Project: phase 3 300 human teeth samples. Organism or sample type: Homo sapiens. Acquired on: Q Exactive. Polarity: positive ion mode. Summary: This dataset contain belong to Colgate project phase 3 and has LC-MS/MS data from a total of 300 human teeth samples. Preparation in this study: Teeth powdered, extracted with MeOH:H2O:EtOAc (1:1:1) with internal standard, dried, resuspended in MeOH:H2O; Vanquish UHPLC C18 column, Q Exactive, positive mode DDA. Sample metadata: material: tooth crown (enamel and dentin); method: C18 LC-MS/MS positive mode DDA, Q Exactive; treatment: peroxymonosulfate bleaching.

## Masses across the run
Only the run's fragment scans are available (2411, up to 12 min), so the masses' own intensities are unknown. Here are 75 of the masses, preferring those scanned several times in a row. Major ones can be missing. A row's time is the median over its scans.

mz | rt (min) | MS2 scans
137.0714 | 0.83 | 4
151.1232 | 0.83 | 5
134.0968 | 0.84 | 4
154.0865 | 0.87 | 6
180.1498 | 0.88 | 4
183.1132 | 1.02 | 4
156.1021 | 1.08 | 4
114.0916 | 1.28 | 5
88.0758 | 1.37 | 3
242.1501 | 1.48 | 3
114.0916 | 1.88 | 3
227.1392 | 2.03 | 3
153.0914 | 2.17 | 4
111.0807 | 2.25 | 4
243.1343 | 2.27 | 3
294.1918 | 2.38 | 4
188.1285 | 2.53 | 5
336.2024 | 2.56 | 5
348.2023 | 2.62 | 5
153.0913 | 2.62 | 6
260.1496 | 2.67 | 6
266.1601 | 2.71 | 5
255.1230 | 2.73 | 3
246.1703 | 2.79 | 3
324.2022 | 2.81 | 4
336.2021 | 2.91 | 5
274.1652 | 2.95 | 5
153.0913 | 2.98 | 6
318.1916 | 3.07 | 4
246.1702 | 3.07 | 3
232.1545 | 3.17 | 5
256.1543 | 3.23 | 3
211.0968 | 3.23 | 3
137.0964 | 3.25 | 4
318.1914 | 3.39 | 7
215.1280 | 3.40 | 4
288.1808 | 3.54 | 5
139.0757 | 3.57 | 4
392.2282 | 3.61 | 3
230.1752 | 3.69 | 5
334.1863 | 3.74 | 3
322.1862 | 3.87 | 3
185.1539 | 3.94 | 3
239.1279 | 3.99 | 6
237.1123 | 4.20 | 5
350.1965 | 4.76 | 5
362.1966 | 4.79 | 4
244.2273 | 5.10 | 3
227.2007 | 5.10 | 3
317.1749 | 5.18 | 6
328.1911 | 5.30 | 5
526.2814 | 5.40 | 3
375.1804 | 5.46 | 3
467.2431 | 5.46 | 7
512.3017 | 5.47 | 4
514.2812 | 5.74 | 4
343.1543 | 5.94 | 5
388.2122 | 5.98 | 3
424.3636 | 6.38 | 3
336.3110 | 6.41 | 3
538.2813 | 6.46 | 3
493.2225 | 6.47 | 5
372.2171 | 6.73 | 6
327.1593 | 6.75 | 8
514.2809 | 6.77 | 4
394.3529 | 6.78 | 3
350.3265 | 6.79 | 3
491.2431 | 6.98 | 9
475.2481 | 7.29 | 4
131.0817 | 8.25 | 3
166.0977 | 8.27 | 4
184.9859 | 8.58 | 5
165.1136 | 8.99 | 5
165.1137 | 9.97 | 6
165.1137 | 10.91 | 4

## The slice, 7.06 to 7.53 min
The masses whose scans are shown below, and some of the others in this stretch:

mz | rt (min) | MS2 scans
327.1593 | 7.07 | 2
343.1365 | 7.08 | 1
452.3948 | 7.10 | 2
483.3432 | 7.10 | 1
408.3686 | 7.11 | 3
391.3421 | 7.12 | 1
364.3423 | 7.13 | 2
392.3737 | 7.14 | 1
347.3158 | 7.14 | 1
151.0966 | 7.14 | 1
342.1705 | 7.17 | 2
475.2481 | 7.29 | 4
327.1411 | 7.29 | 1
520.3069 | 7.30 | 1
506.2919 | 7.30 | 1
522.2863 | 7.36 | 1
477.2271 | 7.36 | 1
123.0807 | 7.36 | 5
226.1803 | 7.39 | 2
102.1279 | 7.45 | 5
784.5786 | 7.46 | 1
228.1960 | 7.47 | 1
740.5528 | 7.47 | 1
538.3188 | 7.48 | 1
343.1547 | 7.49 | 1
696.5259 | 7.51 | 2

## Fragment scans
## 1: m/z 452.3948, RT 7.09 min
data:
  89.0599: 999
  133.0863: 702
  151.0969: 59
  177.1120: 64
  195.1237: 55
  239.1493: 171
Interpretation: Likely CCCCCCCCCCCCCCOCCOCCOCCOCCOCCO or a close isomer (C24H50O6, [M+NH4]+). Class: Organooxygen compounds.
Annotated peaks:
- 239.1493 C10H23O6+
- 195.1237 C8H19O5+
- 151.0969 C6H15O4+

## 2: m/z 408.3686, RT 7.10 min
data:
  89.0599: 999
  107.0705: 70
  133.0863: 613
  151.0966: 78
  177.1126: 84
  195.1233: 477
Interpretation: Tentatively 2-[2-[2-(2-tetradecoxyethoxy)ethoxy]ethoxy]ethanol, CCCCCCCCCCCCCCOCCOCCOCCOCCO or a related isomer (C22H46O5, [M+NH4]+). Class: Organooxygen compounds.
Annotated peaks:
- 195.1233 C8H19O5+
- 151.0966 C6H15O4+
- 107.0705 C4H11O3+

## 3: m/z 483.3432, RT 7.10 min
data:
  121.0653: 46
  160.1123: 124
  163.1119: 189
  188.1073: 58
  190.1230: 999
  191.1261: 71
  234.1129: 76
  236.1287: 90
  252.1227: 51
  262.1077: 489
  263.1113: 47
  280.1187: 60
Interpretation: Best ion formula, uncertain: C26H47N2O6+. This ion alone may not settle the call.
Annotated peaks:
- 262.1077 C14H16NO4+
- 252.1227 C13H18NO4+
- 236.1287 C13H18NO3+
- 234.1129 C13H16NO3+
- 190.1230 C12H16NO+
- 188.1073 C12H14NO+
- 163.1119 C11H15O+
- 160.1123 C11H14N+
- 121.0653 C8H9O+

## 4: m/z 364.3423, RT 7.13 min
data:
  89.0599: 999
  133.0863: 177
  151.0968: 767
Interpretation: Tentatively 2-[2-(2-tetradecoxyethoxy)ethoxy]ethanol, CCCCCCCCCCCCCCOCCOCCOCCO or a related isomer (C20H42O4, [M+NH4]+). Class: Organooxygen compounds.
Annotated peaks:
- 151.0968 C6H15O4+

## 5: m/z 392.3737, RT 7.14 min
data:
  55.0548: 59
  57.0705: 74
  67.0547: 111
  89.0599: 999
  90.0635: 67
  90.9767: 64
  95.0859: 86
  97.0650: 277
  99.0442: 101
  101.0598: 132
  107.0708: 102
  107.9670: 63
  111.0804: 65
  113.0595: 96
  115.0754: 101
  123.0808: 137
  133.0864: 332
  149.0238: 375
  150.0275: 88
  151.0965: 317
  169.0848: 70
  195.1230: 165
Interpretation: Tentatively 2-[2-(2-hexadecoxyethoxy)ethoxy]ethanol, CCCCCCCCCCCCCCCCOCCOCCOCCO or a related isomer (C22H46O4, [M+NH4]+). A better scan would help confirm this.
Annotated peaks:
- 151.0965 C6H15O4+
- 115.0754 C6H11O2+
- 113.0595 C6H9O2+
- 111.0804 C7H11O+
- 107.0708 C4H11O3+
- 101.0598 C5H9O2+
- 99.0442 C5H7O2+
- 97.0650 C6H9O+
- 95.0859 C7H11+
- 67.0547 C5H7+
- 57.0705 C4H9+
- 55.0548 C4H7+

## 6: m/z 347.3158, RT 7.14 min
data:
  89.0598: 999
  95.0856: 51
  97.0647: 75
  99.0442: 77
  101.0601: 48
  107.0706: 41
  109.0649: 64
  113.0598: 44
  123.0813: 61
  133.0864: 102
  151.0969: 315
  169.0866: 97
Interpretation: Comes out with scan 4, and the two masses fit one molecule, C20H42O4, as [M+NH4]+ there and [M+H]+ here. Tentatively 2-[2-(2-tetradecoxyethoxy)ethoxy]ethanol, CCCCCCCCCCCCCCOCCOCCOCCO or a related isomer (C20H42O4, [M+H]+). Class: Organooxygen compounds.
Annotated peaks:
- 151.0969 C6H15O4+ (C14H28 lost)
- 113.0598 C6H9O2+
- 109.0649 C7H9O+
- 107.0706 C4H11O3+
- 101.0601 C5H9O2+
- 99.0442 C5H7O2+
- 97.0647 C6H9O+
- 95.0856 C7H11+

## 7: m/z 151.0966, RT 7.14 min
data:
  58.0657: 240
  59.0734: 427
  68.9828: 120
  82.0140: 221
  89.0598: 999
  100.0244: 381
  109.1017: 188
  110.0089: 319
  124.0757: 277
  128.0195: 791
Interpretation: [M+H]+ of C6H14O4, probably Triethylene glycol, OCCOCCOCCO. Much of the strong signal is not assigned to this ion.

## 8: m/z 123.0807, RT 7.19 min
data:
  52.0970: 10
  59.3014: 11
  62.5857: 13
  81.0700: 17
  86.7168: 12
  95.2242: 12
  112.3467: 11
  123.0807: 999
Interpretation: Ion formula C8H11O+; adduct and structure open. A better scan would help confirm this.

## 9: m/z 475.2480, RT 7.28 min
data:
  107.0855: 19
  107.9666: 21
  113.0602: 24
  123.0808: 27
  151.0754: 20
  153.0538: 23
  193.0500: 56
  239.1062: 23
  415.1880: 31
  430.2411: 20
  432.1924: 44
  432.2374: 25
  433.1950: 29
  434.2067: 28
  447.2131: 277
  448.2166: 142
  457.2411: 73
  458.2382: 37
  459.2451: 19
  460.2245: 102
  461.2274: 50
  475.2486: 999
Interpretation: Low-mass fragments fit 113.0602 C6H9O2+, 107.0855 C8H11+. No confident formula. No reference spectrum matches.

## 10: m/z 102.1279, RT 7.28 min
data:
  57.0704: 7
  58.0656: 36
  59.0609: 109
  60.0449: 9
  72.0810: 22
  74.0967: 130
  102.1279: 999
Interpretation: [M+H]+ of C6H15N; best candidate, uncertain: Triethylamine, CCN(CC)CC. Class: Organonitrogen compounds.
Possible structures for C6H15N [M+H]+ (probability):
- Triethylamine, CCN(CC)CC (0.58)
- N,N-dimethylbutylamine, CCCCN(C)C (0.04)
- hexylamine, CCCCCCN (0.03)
- something else (0.35)
Annotated peaks:
- 102.1279 C6H16N+ (precursor)
- 74.0967 C4H12N+ (C2H4 lost)
- 72.0810 C4H10N+ (C2H6 lost)
- 58.0656 C3H8N+ (C3H8 lost)
- 57.0704 C4H9+ (C2H7N lost)

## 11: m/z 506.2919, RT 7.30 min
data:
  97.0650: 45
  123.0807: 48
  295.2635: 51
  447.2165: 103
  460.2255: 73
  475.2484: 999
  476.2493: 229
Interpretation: Candidate ion formulas, none certain: C31H40NO5+, score 0.19. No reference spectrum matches.

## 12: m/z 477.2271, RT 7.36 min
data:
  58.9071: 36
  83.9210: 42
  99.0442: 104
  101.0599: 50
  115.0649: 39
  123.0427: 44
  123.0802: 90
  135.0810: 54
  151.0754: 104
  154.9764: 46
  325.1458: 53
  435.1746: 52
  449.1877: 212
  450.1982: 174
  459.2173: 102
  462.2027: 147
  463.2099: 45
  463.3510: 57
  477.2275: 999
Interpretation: Neutral losses: H2O to 459.2173. Low-mass fragments fit 135.0810 C9H11O+, 101.0599 C5H9O2+, 99.0442 C5H7O2+. No confident formula. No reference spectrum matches.

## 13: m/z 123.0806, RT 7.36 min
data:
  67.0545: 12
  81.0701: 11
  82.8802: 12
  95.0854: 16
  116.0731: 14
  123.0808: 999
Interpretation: Ion C8H11O+, likely [M+H]+ of C8H10O; structure open.
Possible structures for C8H10O [M+H]+ (probability):
- 2,4-dimethyl-7-oxabicyclo[2.2.1]hepta-1(6),2-diene, CC1=CC2(C)CC=C1O2 (0.18)
- 1,2,3,5-tetrahydropentalen-2-ol, OC1CC2=CCC=C2C1 (0.15)
- 1-methyl-3-oxatricyclo[3.2.1.02,4]oct-2(4)-ene, CC12CCC(C1)C1=C2O1 (0.05)
- 3-cyclopentylprop-2-ynal, O=CC#CC1CCCC1 (0.03)
- something else (0.59)
Annotated peaks:
- 95.0854 C7H11+ (CO lost)
- 81.0701 C6H9+ (C2H2O lost)
- 67.0545 C5H7+ (C3H4O lost)

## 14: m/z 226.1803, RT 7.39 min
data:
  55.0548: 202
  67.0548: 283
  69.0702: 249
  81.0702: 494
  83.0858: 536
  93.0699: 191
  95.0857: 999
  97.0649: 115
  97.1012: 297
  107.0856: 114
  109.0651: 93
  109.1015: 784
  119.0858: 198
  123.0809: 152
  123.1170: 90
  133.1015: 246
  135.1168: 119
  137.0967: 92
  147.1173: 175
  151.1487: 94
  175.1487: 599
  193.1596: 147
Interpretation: Best ion formula, uncertain: C13H24NO2+.
Annotated peaks:
- 151.1487 C11H19+ (C2H5NO2 lost)
- 147.1173 C11H15+
- 137.0967 C9H13O+ (C4H11NO lost)
- 135.1168 C10H15+ (C3H9NO2 lost)
- 133.1015 C10H13+
- 123.1170 C9H15+ (C4H9NO2 lost)
- 119.0858 C9H11+
- 109.1015 C8H13+ (C5H11NO2 lost)
- 109.0651 C7H9O+ (C6H15NO lost)
- 107.0856 C8H11+ (C5H13NO2 lost)
- 97.1012 C7H13+ (C6H11NO2 lost)
- 97.0649 C6H9O+ (C7H15NO lost)
- 95.0857 C7H11+ (C6H13NO2 lost)
- 93.0699 C7H9+ (C6H15NO2 lost)
- 83.0858 C6H11+ (C7H13NO2 lost)
- 81.0702 C6H9+ (C7H15NO2 lost)
- 69.0702 C5H9+ (C8H15NO2 lost)
- 67.0548 C5H7+ (C8H17NO2 lost)
- 55.0548 C4H7+ (C9H17NO2 lost)

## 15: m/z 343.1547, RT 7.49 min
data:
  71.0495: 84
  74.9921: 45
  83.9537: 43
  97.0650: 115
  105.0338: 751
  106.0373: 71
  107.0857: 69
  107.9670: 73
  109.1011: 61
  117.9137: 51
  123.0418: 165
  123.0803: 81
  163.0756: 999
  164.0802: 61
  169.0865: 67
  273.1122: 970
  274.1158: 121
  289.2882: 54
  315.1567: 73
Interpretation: Likely Di(propylene glycol) dibenzoate, CC(COCC(C)OC(=O)c1ccccc1)OC(=O)c1ccccc1 or a close isomer (C20H22O5, [M+H]+).
Possible structures for C20H22O5 [M+H]+ (probability):
- Di(propylene glycol) dibenzoate, CC(COCC(C)OC(=O)c1ccccc1)OC(=O)c1ccccc1 (0.27)
- 2-(2-benzoyloxypropoxy)propyl benzoate, CC(COC(=O)c1ccccc1)OCC(C)OC(=O)c1ccccc1 (0.13)
- 3-(3-benzoyloxypropoxy)propyl benzoate, O=C(OCCCOCCCOC(=O)c1ccccc1)c1ccccc1 (0.06)
- something else (0.54)
Annotated peaks:
- 273.1122 C16H17O4+ (C4H6O lost)
- 169.0865 C9H13O3+ (C11H10O2 lost)
- 163.0756 C10H11O2+ (C10H12O3 lost)
- 109.1011 C8H13+
- 107.0857 C8H11+
- 105.0338 C7H5O+
- 97.0650 C6H9O+
- 71.0495 C4H7O+

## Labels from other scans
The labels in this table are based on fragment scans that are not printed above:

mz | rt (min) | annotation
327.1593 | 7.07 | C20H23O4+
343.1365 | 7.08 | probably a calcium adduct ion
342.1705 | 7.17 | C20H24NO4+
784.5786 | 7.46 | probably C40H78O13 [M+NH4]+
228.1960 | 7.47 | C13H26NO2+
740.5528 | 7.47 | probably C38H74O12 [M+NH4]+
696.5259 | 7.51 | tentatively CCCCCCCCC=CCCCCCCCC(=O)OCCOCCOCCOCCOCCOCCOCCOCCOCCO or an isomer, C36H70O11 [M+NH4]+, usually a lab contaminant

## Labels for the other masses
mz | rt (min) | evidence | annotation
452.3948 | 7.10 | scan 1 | likely CCCCCCCCCCCCCCOCCOCCOCCOCCOCCO or an isomer, C24H50O6 [M+NH4]+, usually a lab contaminant
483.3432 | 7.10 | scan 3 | tentatively C26H47N2O6+
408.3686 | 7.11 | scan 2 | tentatively 2-[2-[2-(2-tetradecoxyethoxy)ethoxy]ethoxy]ethanol or an isomer, C22H46O5 [M+NH4]+, usually a lab contaminant
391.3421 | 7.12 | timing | probably [M+H]+ of the molecule that gives 408.3686 (C22H46O5), usually a lab contaminant
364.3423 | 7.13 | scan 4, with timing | probably [M+NH4]+ of the molecule that gives 347.3158 (tentatively 2-[2-(2-tetradecoxyethoxy)ethoxy]ethanol or an isomer), usually a lab contaminant
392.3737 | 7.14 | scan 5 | tentatively 2-[2-(2-hexadecoxyethoxy)ethoxy]ethanol or an isomer, C22H46O4 [M+NH4]+, usually a lab contaminant
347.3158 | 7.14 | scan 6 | tentatively 2-[2-(2-tetradecoxyethoxy)ethoxy]ethanol or an isomer, C20H42O4 [M+H]+, usually a lab contaminant
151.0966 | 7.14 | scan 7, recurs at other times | likely Triethylene glycol, C6H14O4 [M+H]+ (the spectrum may be mixed), usually a lab contaminant (perhaps background, or a peak's tail)
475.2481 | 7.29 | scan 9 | unlabelled
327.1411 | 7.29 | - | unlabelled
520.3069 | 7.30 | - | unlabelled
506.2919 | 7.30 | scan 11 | unlabelled
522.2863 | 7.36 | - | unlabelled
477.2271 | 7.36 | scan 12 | unlabelled
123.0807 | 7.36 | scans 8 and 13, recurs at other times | probably C8H10O [M+H]+ (perhaps background, or a peak's tail)
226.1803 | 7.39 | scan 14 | tentatively C13H24NO2+
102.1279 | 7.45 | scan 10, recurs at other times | tentatively Triethylamine, C6H15N [M+H]+, usually a lab contaminant (perhaps background, or a peak's tail)
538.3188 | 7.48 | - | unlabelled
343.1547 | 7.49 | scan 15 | likely Di(propylene glycol) dibenzoate or an isomer, C20H22O5 [M+H]+, usually a lab contaminant

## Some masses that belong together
- At 7.11 min, 2 masses probably come from one molecule, tentatively 2-[2-[2-(2-tetradecoxyethoxy)ethoxy]ethoxy]ethanol or an isomer (C22H46O5), usually a lab contaminant: 408.3686 [M+NH4]+ and 391.3421 [M+H]+.
- At 7.14 min, 2 masses probably come from one molecule, tentatively 2-[2-(2-tetradecoxyethoxy)ethoxy]ethanol or an isomer (C20H42O4), usually a lab contaminant: 347.3158 [M+H]+ and 364.3423 [M+NH4]+.